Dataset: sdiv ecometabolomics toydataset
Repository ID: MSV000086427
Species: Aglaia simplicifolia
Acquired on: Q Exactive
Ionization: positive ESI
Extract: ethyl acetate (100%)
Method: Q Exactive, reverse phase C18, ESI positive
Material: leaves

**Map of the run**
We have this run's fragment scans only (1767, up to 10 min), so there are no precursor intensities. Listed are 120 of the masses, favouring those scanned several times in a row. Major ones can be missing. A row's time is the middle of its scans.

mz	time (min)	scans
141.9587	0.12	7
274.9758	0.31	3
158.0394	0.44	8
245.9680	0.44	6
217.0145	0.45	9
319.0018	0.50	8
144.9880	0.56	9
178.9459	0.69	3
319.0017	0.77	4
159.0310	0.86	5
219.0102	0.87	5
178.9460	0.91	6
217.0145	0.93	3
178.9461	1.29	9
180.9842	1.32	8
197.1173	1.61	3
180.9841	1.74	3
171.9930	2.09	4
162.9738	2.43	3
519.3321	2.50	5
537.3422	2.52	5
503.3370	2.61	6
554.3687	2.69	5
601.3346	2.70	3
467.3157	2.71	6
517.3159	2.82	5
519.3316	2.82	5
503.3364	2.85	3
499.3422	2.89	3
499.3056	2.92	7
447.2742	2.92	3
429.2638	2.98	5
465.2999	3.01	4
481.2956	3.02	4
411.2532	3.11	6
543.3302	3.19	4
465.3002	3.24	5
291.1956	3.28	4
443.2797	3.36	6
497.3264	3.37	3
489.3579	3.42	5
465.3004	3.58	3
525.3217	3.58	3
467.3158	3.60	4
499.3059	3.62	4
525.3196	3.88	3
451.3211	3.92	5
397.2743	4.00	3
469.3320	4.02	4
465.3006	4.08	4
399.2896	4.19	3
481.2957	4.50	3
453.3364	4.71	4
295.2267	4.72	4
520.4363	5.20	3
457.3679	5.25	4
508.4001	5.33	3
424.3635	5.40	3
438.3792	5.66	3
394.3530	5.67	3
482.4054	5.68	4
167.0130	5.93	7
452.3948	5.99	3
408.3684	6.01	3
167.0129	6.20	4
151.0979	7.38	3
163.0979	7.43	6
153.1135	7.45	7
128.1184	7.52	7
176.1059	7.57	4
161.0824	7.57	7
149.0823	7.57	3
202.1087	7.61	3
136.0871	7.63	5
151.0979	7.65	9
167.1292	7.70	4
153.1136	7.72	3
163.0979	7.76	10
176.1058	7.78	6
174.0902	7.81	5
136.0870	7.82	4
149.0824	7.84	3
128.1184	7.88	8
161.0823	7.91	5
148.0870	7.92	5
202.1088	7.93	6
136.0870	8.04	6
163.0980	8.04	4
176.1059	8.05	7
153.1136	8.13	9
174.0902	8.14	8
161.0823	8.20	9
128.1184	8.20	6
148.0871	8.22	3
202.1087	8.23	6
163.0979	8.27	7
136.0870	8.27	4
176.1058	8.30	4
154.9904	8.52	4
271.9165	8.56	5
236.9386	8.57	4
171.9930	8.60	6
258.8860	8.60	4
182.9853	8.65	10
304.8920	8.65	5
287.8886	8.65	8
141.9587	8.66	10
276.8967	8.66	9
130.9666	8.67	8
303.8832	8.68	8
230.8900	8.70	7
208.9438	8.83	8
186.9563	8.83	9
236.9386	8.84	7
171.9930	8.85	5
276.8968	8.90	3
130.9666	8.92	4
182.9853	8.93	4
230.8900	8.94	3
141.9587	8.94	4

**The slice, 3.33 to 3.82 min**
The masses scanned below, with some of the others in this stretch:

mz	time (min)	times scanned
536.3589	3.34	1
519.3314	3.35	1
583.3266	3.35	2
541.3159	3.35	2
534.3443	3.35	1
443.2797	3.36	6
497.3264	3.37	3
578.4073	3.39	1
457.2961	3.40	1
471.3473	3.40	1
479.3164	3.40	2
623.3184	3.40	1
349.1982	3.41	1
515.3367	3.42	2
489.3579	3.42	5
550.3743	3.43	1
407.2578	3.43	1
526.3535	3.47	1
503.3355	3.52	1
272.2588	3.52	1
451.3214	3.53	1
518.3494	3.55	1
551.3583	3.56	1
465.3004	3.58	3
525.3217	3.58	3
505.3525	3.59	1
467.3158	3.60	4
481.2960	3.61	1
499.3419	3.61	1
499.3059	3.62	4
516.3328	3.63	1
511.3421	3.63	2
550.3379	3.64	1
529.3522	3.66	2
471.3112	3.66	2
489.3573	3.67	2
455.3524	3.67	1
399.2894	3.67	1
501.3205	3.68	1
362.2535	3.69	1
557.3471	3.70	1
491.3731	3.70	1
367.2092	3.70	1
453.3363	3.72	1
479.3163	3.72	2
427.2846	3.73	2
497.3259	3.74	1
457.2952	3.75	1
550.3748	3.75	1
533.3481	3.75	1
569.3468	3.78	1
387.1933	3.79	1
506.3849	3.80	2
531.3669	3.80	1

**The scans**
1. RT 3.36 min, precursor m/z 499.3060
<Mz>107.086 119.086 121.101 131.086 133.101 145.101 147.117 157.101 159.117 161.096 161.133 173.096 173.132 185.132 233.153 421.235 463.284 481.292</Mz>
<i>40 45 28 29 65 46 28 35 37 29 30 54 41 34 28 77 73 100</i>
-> Low-mass fragments fit 161.133 C12H17+, 157.101 C12H13+, 147.117 C11H15+, 145.101 C11H13+, 131.086 C10H11+, 121.101 C9H13+, 119.086 C9H11+, 107.086 C8H11+. Formula: undetermined. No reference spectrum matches.

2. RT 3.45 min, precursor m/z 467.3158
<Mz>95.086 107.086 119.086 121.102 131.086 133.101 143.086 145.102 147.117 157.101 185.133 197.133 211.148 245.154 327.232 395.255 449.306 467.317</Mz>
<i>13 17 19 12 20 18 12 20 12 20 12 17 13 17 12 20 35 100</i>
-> Ion formula C30H43O4+; adduct and structure open. Estimated probability 0.98.
Peak assignments: 95.086 = C7H11+; 107.086 = C8H11+; 119.086 = C9H11+; 121.102 = C9H13+; 131.086 = C10H11+; 143.086 = C11H11+; 145.102 = C11H13+; 147.117 = C11H15+; 157.101 = C12H13+; 185.133 = C14H17+; 197.133 = C15H17+; 211.148 = C16H19+; 245.154 = C16H21O2+; 327.232 = C22H31O2+; 449.306 = C30H41O3+; 467.317 = precursor

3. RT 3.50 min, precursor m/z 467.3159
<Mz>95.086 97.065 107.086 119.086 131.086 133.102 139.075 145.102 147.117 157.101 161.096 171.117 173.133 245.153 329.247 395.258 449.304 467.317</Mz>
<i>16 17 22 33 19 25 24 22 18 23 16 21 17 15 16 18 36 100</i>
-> Ion formula C30H43O4+; adduct and structure open. Estimated probability 1.00.
Peak assignments: 95.086 = C7H11+; 97.065 = C6H9O+; 107.086 = C8H11+; 119.086 = C9H11+; 131.086 = C10H11+; 139.075 = C8H11O2+; 145.102 = C11H13+; 147.117 = C11H15+; 157.101 = C12H13+; 161.096 = C11H13O+; 171.117 = C13H15+; 173.133 = C13H17+; 245.153 = C16H21O2+; 395.258 = C26H35O3+; 449.304 = C30H41O3+; 467.317 = precursor

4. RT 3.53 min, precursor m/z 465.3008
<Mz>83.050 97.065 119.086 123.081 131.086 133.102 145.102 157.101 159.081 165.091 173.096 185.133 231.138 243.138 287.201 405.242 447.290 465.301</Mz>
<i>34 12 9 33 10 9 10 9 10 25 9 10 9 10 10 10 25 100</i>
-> Ion formula C30H41O4+; adduct and structure open. Estimated probability 0.93.
Peak assignments: 83.050 = C5H7O+; 97.065 = C6H9O+; 119.086 = C9H11+; 123.081 = C8H11O+; 131.086 = C10H11+; 145.102 = C11H13+; 157.101 = C12H13+; 159.081 = C11H11O+; 165.091 = C10H13O2+; 173.096 = C12H13O+; 185.133 = C14H17+; 231.138 = C15H19O2+; 243.138 = C16H19O2+; 287.201 = C19H27O2+; 405.242 = C27H33O3+; 447.290 = C30H39O3+; 465.301 = precursor

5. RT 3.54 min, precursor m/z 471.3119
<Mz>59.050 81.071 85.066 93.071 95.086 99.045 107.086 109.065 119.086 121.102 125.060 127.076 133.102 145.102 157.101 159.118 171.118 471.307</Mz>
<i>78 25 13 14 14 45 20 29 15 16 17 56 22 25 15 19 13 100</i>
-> Low-mass fragments fit 171.118 C13H15+, 159.118 C12H15+, 157.101 C12H13+, 145.102 C11H13+, 127.076 C7H11O2+, 125.060 C7H9O2+, 121.102 C9H13+, 119.086 C9H11+, 109.065 C7H9O+, 107.086 C8H11+, 99.045 C5H7O2+, 95.086 C7H11+, 93.071 C7H9+, 85.066 C5H9O+, 81.071 C6H9+. Formula: undetermined. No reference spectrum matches.

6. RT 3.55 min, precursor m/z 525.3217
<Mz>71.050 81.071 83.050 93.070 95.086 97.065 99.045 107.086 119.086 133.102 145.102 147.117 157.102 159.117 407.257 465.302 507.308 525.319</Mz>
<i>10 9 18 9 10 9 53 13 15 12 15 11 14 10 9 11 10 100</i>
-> Losses from the precursor: C2H4O2 to 465.302. Tentative formulas, best first: C32H45O6+, score 0.89. If C32H45O6+: fragment formulas: 465.302 C30H41O4+, 159.117 C12H15+, 157.102 C12H13+, 147.117 C11H15+, 145.102 C11H13+, 119.086 C9H11+, 107.086 C8H11+, 99.045 C5H7O2+, 97.065 C6H9O+, 95.086 C7H11+, 93.070 C7H9+, 83.050 C5H7O+, 81.071 C6H9+, 71.050 C4H7O+. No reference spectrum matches. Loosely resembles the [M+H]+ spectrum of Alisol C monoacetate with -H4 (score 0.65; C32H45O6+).

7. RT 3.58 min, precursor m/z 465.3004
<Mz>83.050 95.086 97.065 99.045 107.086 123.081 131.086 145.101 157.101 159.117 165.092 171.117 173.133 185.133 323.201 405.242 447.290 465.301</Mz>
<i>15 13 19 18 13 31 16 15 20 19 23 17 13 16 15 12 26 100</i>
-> Ion formula C30H41O4+; adduct and structure open. Estimated probability 0.93.
Peak assignments: 83.050 = C5H7O+; 95.086 = C7H11+; 97.065 = C6H9O+; 99.045 = C5H7O2+; 107.086 = C8H11+; 123.081 = C8H11O+; 131.086 = C10H11+; 145.101 = C11H13+; 157.101 = C12H13+; 159.117 = C12H15+; 165.092 = C10H13O2+; 171.117 = C13H15+; 173.133 = C13H17+; 185.133 = C14H17+; 323.201 = C22H27O2+; 405.242 = C27H33O3+; 447.290 = C30H39O3+; 465.301 = precursor

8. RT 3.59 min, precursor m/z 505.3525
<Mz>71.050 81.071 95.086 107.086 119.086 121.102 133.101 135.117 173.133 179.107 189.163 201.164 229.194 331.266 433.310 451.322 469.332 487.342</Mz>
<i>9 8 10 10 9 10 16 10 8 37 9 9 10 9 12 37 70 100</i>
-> Ion formula C30H49O6+; adduct and structure open. Estimated probability 1.00.
Peak assignments: 71.050 = C4H7O+; 81.071 = C6H9+; 95.086 = C7H11+; 107.086 = C8H11+; 119.086 = C9H11+; 121.102 = C9H13+; 135.117 = C10H15+; 173.133 = C13H17+; 179.107 = C11H15O2+; 189.163 = C14H21+; 201.164 = C15H21+; 433.310 = C30H41O2+; 451.322 = C30H43O3+; 469.332 = C30H45O4+; 487.342 = C30H47O5+

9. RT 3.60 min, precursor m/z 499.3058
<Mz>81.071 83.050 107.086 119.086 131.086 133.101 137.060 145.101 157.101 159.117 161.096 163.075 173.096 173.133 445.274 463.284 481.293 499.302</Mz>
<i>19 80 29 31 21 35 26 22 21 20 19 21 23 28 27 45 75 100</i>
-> Losses from the precursor: 3 H2O to 445.274. Low-mass fragments fit 173.133 C13H17+, 159.117 C12H15+, 157.101 C12H13+, 145.101 C11H13+, 131.086 C10H11+, 119.086 C9H11+, 107.086 C8H11+, 83.050 C5H7O+, 81.071 C6H9+. Formula: undetermined. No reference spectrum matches.

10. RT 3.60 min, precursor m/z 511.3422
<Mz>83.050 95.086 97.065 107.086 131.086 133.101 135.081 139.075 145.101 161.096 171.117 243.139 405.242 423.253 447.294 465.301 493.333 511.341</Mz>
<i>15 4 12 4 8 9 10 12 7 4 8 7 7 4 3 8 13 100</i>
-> Best ion formula, uncertain: C30H48NaO5+. Another ion of the same compound would help confirm this. Estimated probability 0.90.
Peak assignments: 83.050 = C5H7O+; 95.086 = C7H11+; 97.065 = C6H9O+; 107.086 = C8H11+; 131.086 = C10H11+; 135.081 = C9H11O+; 139.075 = C8H11O2+; 145.101 = C11H13+; 161.096 = C11H13O+; 171.117 = C13H15+; 243.139 = C16H19O2+; 423.253 = C25H36NaO4+; 465.301 = C28H42NaO4+; 511.341 = precursor

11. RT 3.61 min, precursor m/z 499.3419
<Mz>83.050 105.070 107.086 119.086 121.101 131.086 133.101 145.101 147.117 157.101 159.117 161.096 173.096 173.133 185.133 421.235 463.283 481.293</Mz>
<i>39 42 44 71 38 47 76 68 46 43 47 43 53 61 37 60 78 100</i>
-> Ion formula C31H47O5+; adduct and structure open. Estimated probability 0.95.
Peak assignments: 83.050 = C5H7O+; 105.070 = C8H9+; 107.086 = C8H11+; 119.086 = C9H11+; 121.101 = C9H13+; 131.086 = C10H11+; 145.101 = C11H13+; 147.117 = C11H15+; 157.101 = C12H13+; 159.117 = C12H15+; 161.096 = C11H13O+; 173.096 = C12H13O+; 173.133 = C13H17+; 185.133 = C14H17+

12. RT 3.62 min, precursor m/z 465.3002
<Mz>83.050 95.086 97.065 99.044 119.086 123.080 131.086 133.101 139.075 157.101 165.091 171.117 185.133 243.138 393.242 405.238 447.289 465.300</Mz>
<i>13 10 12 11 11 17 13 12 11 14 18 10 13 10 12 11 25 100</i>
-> Ion formula C30H41O4+; adduct and structure open. Estimated probability 0.93.
Peak assignments: 83.050 = C5H7O+; 95.086 = C7H11+; 97.065 = C6H9O+; 99.044 = C5H7O2+; 119.086 = C9H11+; 123.080 = C8H11O+; 131.086 = C10H11+; 157.101 = C12H13+; 165.091 = C10H13O2+; 171.117 = C13H15+; 185.133 = C14H17+; 243.138 = C16H19O2+; 393.242 = C26H33O3+; 447.289 = C30H39O3+; 465.300 = precursor

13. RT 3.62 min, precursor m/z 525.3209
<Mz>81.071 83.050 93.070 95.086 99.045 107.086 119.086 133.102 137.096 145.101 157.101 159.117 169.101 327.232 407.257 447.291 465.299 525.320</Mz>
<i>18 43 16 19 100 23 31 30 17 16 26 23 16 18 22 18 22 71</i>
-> Ion formula C32H45O6+; adduct and structure open. Estimated probability 0.99.
Peak assignments: 81.071 = C6H9+; 83.050 = C5H7O+; 93.070 = C7H9+; 95.086 = C7H11+; 99.045 = C5H7O2+; 107.086 = C8H11+; 119.086 = C9H11+; 137.096 = C9H13O+; 145.101 = C11H13+; 157.101 = C12H13+; 159.117 = C12H15+; 169.101 = C13H13+; 327.232 = C22H31O2+; 447.291 = C30H39O3+; 525.320 = precursor

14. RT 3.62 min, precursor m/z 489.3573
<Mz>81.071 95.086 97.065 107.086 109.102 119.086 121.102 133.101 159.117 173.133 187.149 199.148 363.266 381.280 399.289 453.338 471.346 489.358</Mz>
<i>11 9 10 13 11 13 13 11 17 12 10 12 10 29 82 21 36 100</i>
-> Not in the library, but it fragments like 11-Anhydro-16-oxoalisol A (CC(CC(O)C(O)C(C)(C)O)C1=C2C=CC3C4(C)CCC(=O)C(C)(C)C4CCC3(C)C2(C)CC1=O) offset by +2.0157 = +H2. That gives C30H48O5 ([M+H]+). The formula is firmer than the structure.
Peak assignments: 81.071 = C6H9+; 95.086 = C7H11+; 107.086 = C8H11+; 109.102 = C8H13+; 119.086 = C9H11+; 121.102 = C9H13+; 159.117 = C12H15+; 173.133 = C13H17+; 187.149 = C14H19+; 199.148 = C15H19+; 399.289 = C26H39O3+; 453.338 = C30H45O3+; 471.346 = C30H47O4+; 489.358 = precursor

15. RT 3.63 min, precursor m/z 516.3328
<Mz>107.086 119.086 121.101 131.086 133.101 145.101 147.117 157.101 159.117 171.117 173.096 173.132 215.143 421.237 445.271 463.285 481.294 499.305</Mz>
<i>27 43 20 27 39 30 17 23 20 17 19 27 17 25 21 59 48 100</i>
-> C30H46NO6+; most likely C30H42O6 as [M+NH4]+. No structure assigned. Estimated probability 0.99.
Peak assignments: 107.086 = C8H11+; 119.086 = C9H11+; 121.101 = C9H13+; 131.086 = C10H11+; 145.101 = C11H13+; 147.117 = C11H15+; 157.101 = C12H13+; 159.117 = C12H15+; 171.117 = C13H15+; 173.096 = C12H13O+; 215.143 = C15H19O+; 421.237 = C27H33O4+; 463.285 = C30H39O4+; 499.305 = C30H43O6+

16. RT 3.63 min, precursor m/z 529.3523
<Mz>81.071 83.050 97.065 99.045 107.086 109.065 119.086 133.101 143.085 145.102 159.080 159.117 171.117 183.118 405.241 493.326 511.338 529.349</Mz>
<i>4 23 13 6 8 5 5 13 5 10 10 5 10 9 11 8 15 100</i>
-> Low-mass fragments fit 171.117 C13H15+, 159.117 C12H15+, 145.102 C11H13+, 143.085 C11H11+, 119.086 C9H11+, 107.086 C8H11+, 99.045 C5H7O2+, 97.065 C6H9O+, 83.050 C5H7O+, 81.071 C6H9+. Formula: undetermined. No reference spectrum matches.

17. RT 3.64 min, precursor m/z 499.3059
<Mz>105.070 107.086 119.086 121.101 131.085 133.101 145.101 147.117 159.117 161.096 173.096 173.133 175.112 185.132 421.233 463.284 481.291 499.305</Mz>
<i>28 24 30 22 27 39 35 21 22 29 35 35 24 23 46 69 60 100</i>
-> Comes out with scan 15, and together they fit one molecule, C30H42O6, as [M+NH4]+ there and [M+H]+ here. So this ion is probably C30H43O6+.
Peak assignments: 105.070 = C8H9+; 107.086 = C8H11+; 119.086 = C9H11+; 121.101 = C9H13+; 131.085 = C10H11+; 145.101 = C11H13+; 147.117 = C11H15+; 159.117 = C12H15+; 161.096 = C11H13O+; 173.096 = C12H13O+; 173.133 = C13H17+; 175.112 = C12H15O+; 185.132 = C14H17+; 463.284 = C30H39O4+; 499.305 = precursor

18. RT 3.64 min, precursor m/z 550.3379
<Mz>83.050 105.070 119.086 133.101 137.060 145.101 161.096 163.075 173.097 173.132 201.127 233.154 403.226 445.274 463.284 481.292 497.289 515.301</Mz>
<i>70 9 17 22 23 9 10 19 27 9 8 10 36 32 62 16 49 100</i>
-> Best ion formula, uncertain: C30H48NO8+. Estimated probability 0.83.
Peak assignments: 83.050 = C5H7O+; 105.070 = C8H9+; 119.086 = C9H11+; 137.060 = C8H9O2+; 145.101 = C11H13+; 161.096 = C11H13O+; 163.075 = C10H11O2+; 173.097 = C12H13O+; 173.132 = C13H17+; 201.127 = C14H17O+; 233.154 = C15H21O2+; 497.289 = C30H41O6+; 515.301 = C30H43O7+

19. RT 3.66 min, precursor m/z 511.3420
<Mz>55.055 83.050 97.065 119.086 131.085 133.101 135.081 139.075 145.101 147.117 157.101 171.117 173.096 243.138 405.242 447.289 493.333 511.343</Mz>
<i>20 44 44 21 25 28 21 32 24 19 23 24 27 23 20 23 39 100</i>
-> Ion formula C32H47O5+; adduct and structure open. Estimated probability 0.99.
Peak assignments: 55.055 = C4H7+; 83.050 = C5H7O+; 97.065 = C6H9O+; 119.086 = C9H11+; 131.085 = C10H11+; 135.081 = C9H11O+; 139.075 = C8H11O2+; 145.101 = C11H13+; 147.117 = C11H15+; 157.101 = C12H13+; 171.117 = C13H15+; 173.096 = C12H13O+; 243.138 = C16H19O2+; 447.289 = C30H39O3+; 493.333 = C32H45O4+; 511.343 = precursor

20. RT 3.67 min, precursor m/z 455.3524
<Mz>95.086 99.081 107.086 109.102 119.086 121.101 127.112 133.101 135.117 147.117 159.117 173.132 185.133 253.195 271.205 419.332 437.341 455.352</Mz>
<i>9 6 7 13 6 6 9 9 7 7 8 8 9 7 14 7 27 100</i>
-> Ion formula C30H47O3+; adduct and structure open. Estimated probability 1.00.
Peak assignments: 95.086 = C7H11+; 99.081 = C6H11O+; 107.086 = C8H11+; 109.102 = C8H13+; 119.086 = C9H11+; 121.101 = C9H13+; 127.112 = C8H15O+; 135.117 = C10H15+; 147.117 = C11H15+; 159.117 = C12H15+; 173.132 = C13H17+; 185.133 = C14H17+; 271.205 = C19H27O+; 419.332 = C30H43O+; 437.341 = C30H45O2+; 455.352 = precursor

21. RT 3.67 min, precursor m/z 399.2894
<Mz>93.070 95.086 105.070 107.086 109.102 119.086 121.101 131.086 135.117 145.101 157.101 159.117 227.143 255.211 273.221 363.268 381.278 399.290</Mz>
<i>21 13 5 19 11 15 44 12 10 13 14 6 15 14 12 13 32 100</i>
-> Ion formula C26H39O3+; adduct and structure open. Estimated probability 1.00.
Peak assignments: 93.070 = C7H9+; 95.086 = C7H11+; 105.070 = C8H9+; 107.086 = C8H11+; 109.102 = C8H13+; 119.086 = C9H11+; 121.101 = C9H13+; 131.086 = C10H11+; 135.117 = C10H15+; 145.101 = C11H13+; 157.101 = C12H13+; 159.117 = C12H15+; 227.143 = C16H19O+; 255.211 = C19H27+; 273.221 = C19H29O+; 399.290 = precursor

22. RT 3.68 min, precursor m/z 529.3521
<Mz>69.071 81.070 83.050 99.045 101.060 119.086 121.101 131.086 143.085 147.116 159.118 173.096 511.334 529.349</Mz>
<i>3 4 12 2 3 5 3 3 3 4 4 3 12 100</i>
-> Low-mass fragments fit 159.118 C12H15+, 143.085 C11H11+, 131.086 C10H11+, 121.101 C9H13+, 119.086 C9H11+, 101.060 C5H9O2+, 99.045 C5H7O2+, 83.050 C5H7O+, 81.070 C6H9+. Formula: undetermined. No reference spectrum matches.

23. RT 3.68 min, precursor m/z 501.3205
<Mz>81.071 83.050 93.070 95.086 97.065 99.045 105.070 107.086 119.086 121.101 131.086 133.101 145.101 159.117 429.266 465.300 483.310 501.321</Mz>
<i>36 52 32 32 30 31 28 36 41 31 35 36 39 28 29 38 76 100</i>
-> Ion formula C30H45O6+; adduct and structure open. Estimated probability 1.00.
Peak assignments: 81.071 = C6H9+; 83.050 = C5H7O+; 93.070 = C7H9+; 95.086 = C7H11+; 97.065 = C6H9O+; 99.045 = C5H7O2+; 105.070 = C8H9+; 107.086 = C8H11+; 119.086 = C9H11+; 121.101 = C9H13+; 131.086 = C10H11+; 145.101 = C11H13+; 159.117 = C12H15+; 429.266 = C26H37O5+; 465.300 = C30H41O4+; 483.310 = C30H43O5+; 501.321 = precursor

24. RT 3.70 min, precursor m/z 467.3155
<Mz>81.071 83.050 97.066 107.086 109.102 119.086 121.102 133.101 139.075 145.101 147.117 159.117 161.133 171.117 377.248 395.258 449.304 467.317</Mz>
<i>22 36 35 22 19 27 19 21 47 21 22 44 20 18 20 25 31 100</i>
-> Ion formula C30H43O4+; adduct and structure open. Estimated probability 1.00.
Peak assignments: 81.071 = C6H9+; 83.050 = C5H7O+; 97.066 = C6H9O+; 107.086 = C8H11+; 109.102 = C8H13+; 119.086 = C9H11+; 121.102 = C9H13+; 139.075 = C8H11O2+; 145.101 = C11H13+; 147.117 = C11H15+; 159.117 = C12H15+; 161.133 = C12H17+; 171.117 = C13H15+; 377.248 = C26H33O2+; 395.258 = C26H35O3+; 467.317 = precursor

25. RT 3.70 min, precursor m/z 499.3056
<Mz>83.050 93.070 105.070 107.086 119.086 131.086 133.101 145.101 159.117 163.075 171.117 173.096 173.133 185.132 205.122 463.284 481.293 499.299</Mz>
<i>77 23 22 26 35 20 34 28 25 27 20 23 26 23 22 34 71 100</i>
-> Elutes with scan 15, and together they fit one molecule, C30H42O6, as [M+NH4]+ there and [M+H]+ here. Without that clue: Low-mass fragments fit 173.133 C13H17+, 171.117 C13H15+, 159.117 C12H15+, 145.101 C11H13+, 131.086 C10H11+, 119.086 C9H11+, 107.086 C8H11+, 105.070 C8H9+, 93.070 C7H9+, 83.050 C5H7O+. Formula: undetermined. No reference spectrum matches.

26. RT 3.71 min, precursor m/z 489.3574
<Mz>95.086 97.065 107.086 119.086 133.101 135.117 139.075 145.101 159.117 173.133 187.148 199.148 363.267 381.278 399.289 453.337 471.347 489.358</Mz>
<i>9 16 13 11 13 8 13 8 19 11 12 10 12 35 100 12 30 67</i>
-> Ion formula C30H49O5+; adduct and structure open. Estimated probability 1.00.
Peak assignments: 95.086 = C7H11+; 97.065 = C6H9O+; 107.086 = C8H11+; 119.086 = C9H11+; 135.117 = C10H15+; 139.075 = C8H11O2+; 145.101 = C11H13+; 159.117 = C12H15+; 173.133 = C13H17+; 187.148 = C14H19+; 199.148 = C15H19+; 399.289 = C26H39O3+; 453.337 = C30H45O3+; 471.347 = C30H47O4+; 489.358 = precursor

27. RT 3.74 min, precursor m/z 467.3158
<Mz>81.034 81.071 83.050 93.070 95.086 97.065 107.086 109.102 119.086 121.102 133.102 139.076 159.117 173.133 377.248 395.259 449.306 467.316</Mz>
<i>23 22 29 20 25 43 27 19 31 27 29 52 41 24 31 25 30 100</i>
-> Level 3: related to the [M+H-H2O]+ ion of enoxolone, CC1(C(=O)O)CCC2(C)CCC3(C)C(=CC(=O)C4C5(C)CCC(O)C(C)(C)C5CCC43C)C2C1, with +O -H2 (+13.9793 Da). Ion formula C30H43O4+. Treat the relationship as a lead only.
Peak assignments: 81.034 = C5H5O+; 81.071 = C6H9+; 83.050 = C5H7O+; 93.070 = C7H9+; 95.086 = C7H11+; 97.065 = C6H9O+; 107.086 = C8H11+; 109.102 = C8H13+; 119.086 = C9H11+; 121.102 = C9H13+; 159.117 = C12H15+; 173.133 = C13H17+; 449.306 = C30H41O3+; 467.316 = precursor

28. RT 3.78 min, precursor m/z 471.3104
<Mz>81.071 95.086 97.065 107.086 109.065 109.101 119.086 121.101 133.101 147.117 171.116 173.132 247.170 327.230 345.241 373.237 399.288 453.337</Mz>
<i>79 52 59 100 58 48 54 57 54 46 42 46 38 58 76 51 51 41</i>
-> Best ion formula, uncertain: C29H43O5+. Estimated probability 0.82.
Peak assignments: 81.071 = C6H9+; 95.086 = C7H11+; 97.065 = C6H9O+; 107.086 = C8H11+; 109.065 = C7H9O+; 109.101 = C8H13+; 119.086 = C9H11+; 121.101 = C9H13+; 147.117 = C11H15+; 247.170 = C16H23O2+; 373.237 = C23H33O4+

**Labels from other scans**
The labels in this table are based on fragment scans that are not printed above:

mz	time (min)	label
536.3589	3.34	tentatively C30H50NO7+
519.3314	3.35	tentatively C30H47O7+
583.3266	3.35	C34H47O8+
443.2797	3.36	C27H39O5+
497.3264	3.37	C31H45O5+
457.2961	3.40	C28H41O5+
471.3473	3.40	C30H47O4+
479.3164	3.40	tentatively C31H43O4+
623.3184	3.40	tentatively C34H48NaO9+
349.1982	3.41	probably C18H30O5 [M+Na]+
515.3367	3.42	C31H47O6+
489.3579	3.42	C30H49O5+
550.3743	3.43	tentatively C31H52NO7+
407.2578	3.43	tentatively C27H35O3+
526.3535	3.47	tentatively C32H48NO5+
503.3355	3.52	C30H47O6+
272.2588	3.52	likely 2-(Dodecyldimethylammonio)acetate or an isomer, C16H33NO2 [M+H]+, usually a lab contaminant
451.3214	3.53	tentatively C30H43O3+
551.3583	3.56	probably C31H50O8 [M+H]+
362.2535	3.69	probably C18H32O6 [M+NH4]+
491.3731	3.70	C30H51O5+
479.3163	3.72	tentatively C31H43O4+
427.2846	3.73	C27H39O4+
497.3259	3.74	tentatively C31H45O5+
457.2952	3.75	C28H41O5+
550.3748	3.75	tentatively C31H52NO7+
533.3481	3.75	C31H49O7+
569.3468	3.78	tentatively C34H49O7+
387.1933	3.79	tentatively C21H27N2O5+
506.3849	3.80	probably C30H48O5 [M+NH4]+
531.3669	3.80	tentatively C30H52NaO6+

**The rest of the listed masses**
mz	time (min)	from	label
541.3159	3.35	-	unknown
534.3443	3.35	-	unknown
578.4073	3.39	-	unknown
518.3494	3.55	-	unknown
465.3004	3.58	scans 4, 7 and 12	C30H41O4+
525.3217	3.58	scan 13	C32H45O6+
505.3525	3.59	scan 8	C30H49O6+
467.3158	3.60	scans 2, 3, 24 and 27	C30H43O4+
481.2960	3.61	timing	probably [M+H-H2O]+ of the molecule that gives 516.3328 (C30H42O6)
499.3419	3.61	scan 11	C31H47O5+
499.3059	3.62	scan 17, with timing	probably [M+H]+ of the molecule that gives 516.3328 (C30H42O6)
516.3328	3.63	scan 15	probably C30H42O6 [M+NH4]+
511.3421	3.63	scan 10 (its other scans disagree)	tentatively C30H48NaO5+
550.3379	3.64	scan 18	tentatively C30H48NO8+
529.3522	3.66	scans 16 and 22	unknown
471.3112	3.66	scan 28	tentatively C29H43O5+
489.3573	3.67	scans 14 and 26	probably C30H48O5 [M+H]+
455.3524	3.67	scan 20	C30H47O3+
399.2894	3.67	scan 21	C26H39O3+
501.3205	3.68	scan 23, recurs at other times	C30H45O6+ (perhaps background, or a peak's tail)
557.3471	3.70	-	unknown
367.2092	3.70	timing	probably [M+Na]+ of the molecule that gives 362.2535 (C18H32O6)
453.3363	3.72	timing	probably [M+H-2H2O]+ of the molecule that gives 489.3573 (C30H48O5)

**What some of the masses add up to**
- At 3.63 min, 3 masses probably come from one molecule, C30H42O6: 516.3328 [M+NH4]+, 499.3059 [M+H]+ and 481.2960 [M+H-H2O]+.
- At 3.67 min, 2 masses probably come from one molecule, C30H48O5: 489.3573 [M+H]+ and 453.3363 [M+H-2H2O]+.
- At 3.69 min, 2 masses probably come from one molecule, C18H32O6: 362.2535 [M+NH4]+ and 367.2092 [M+Na]+.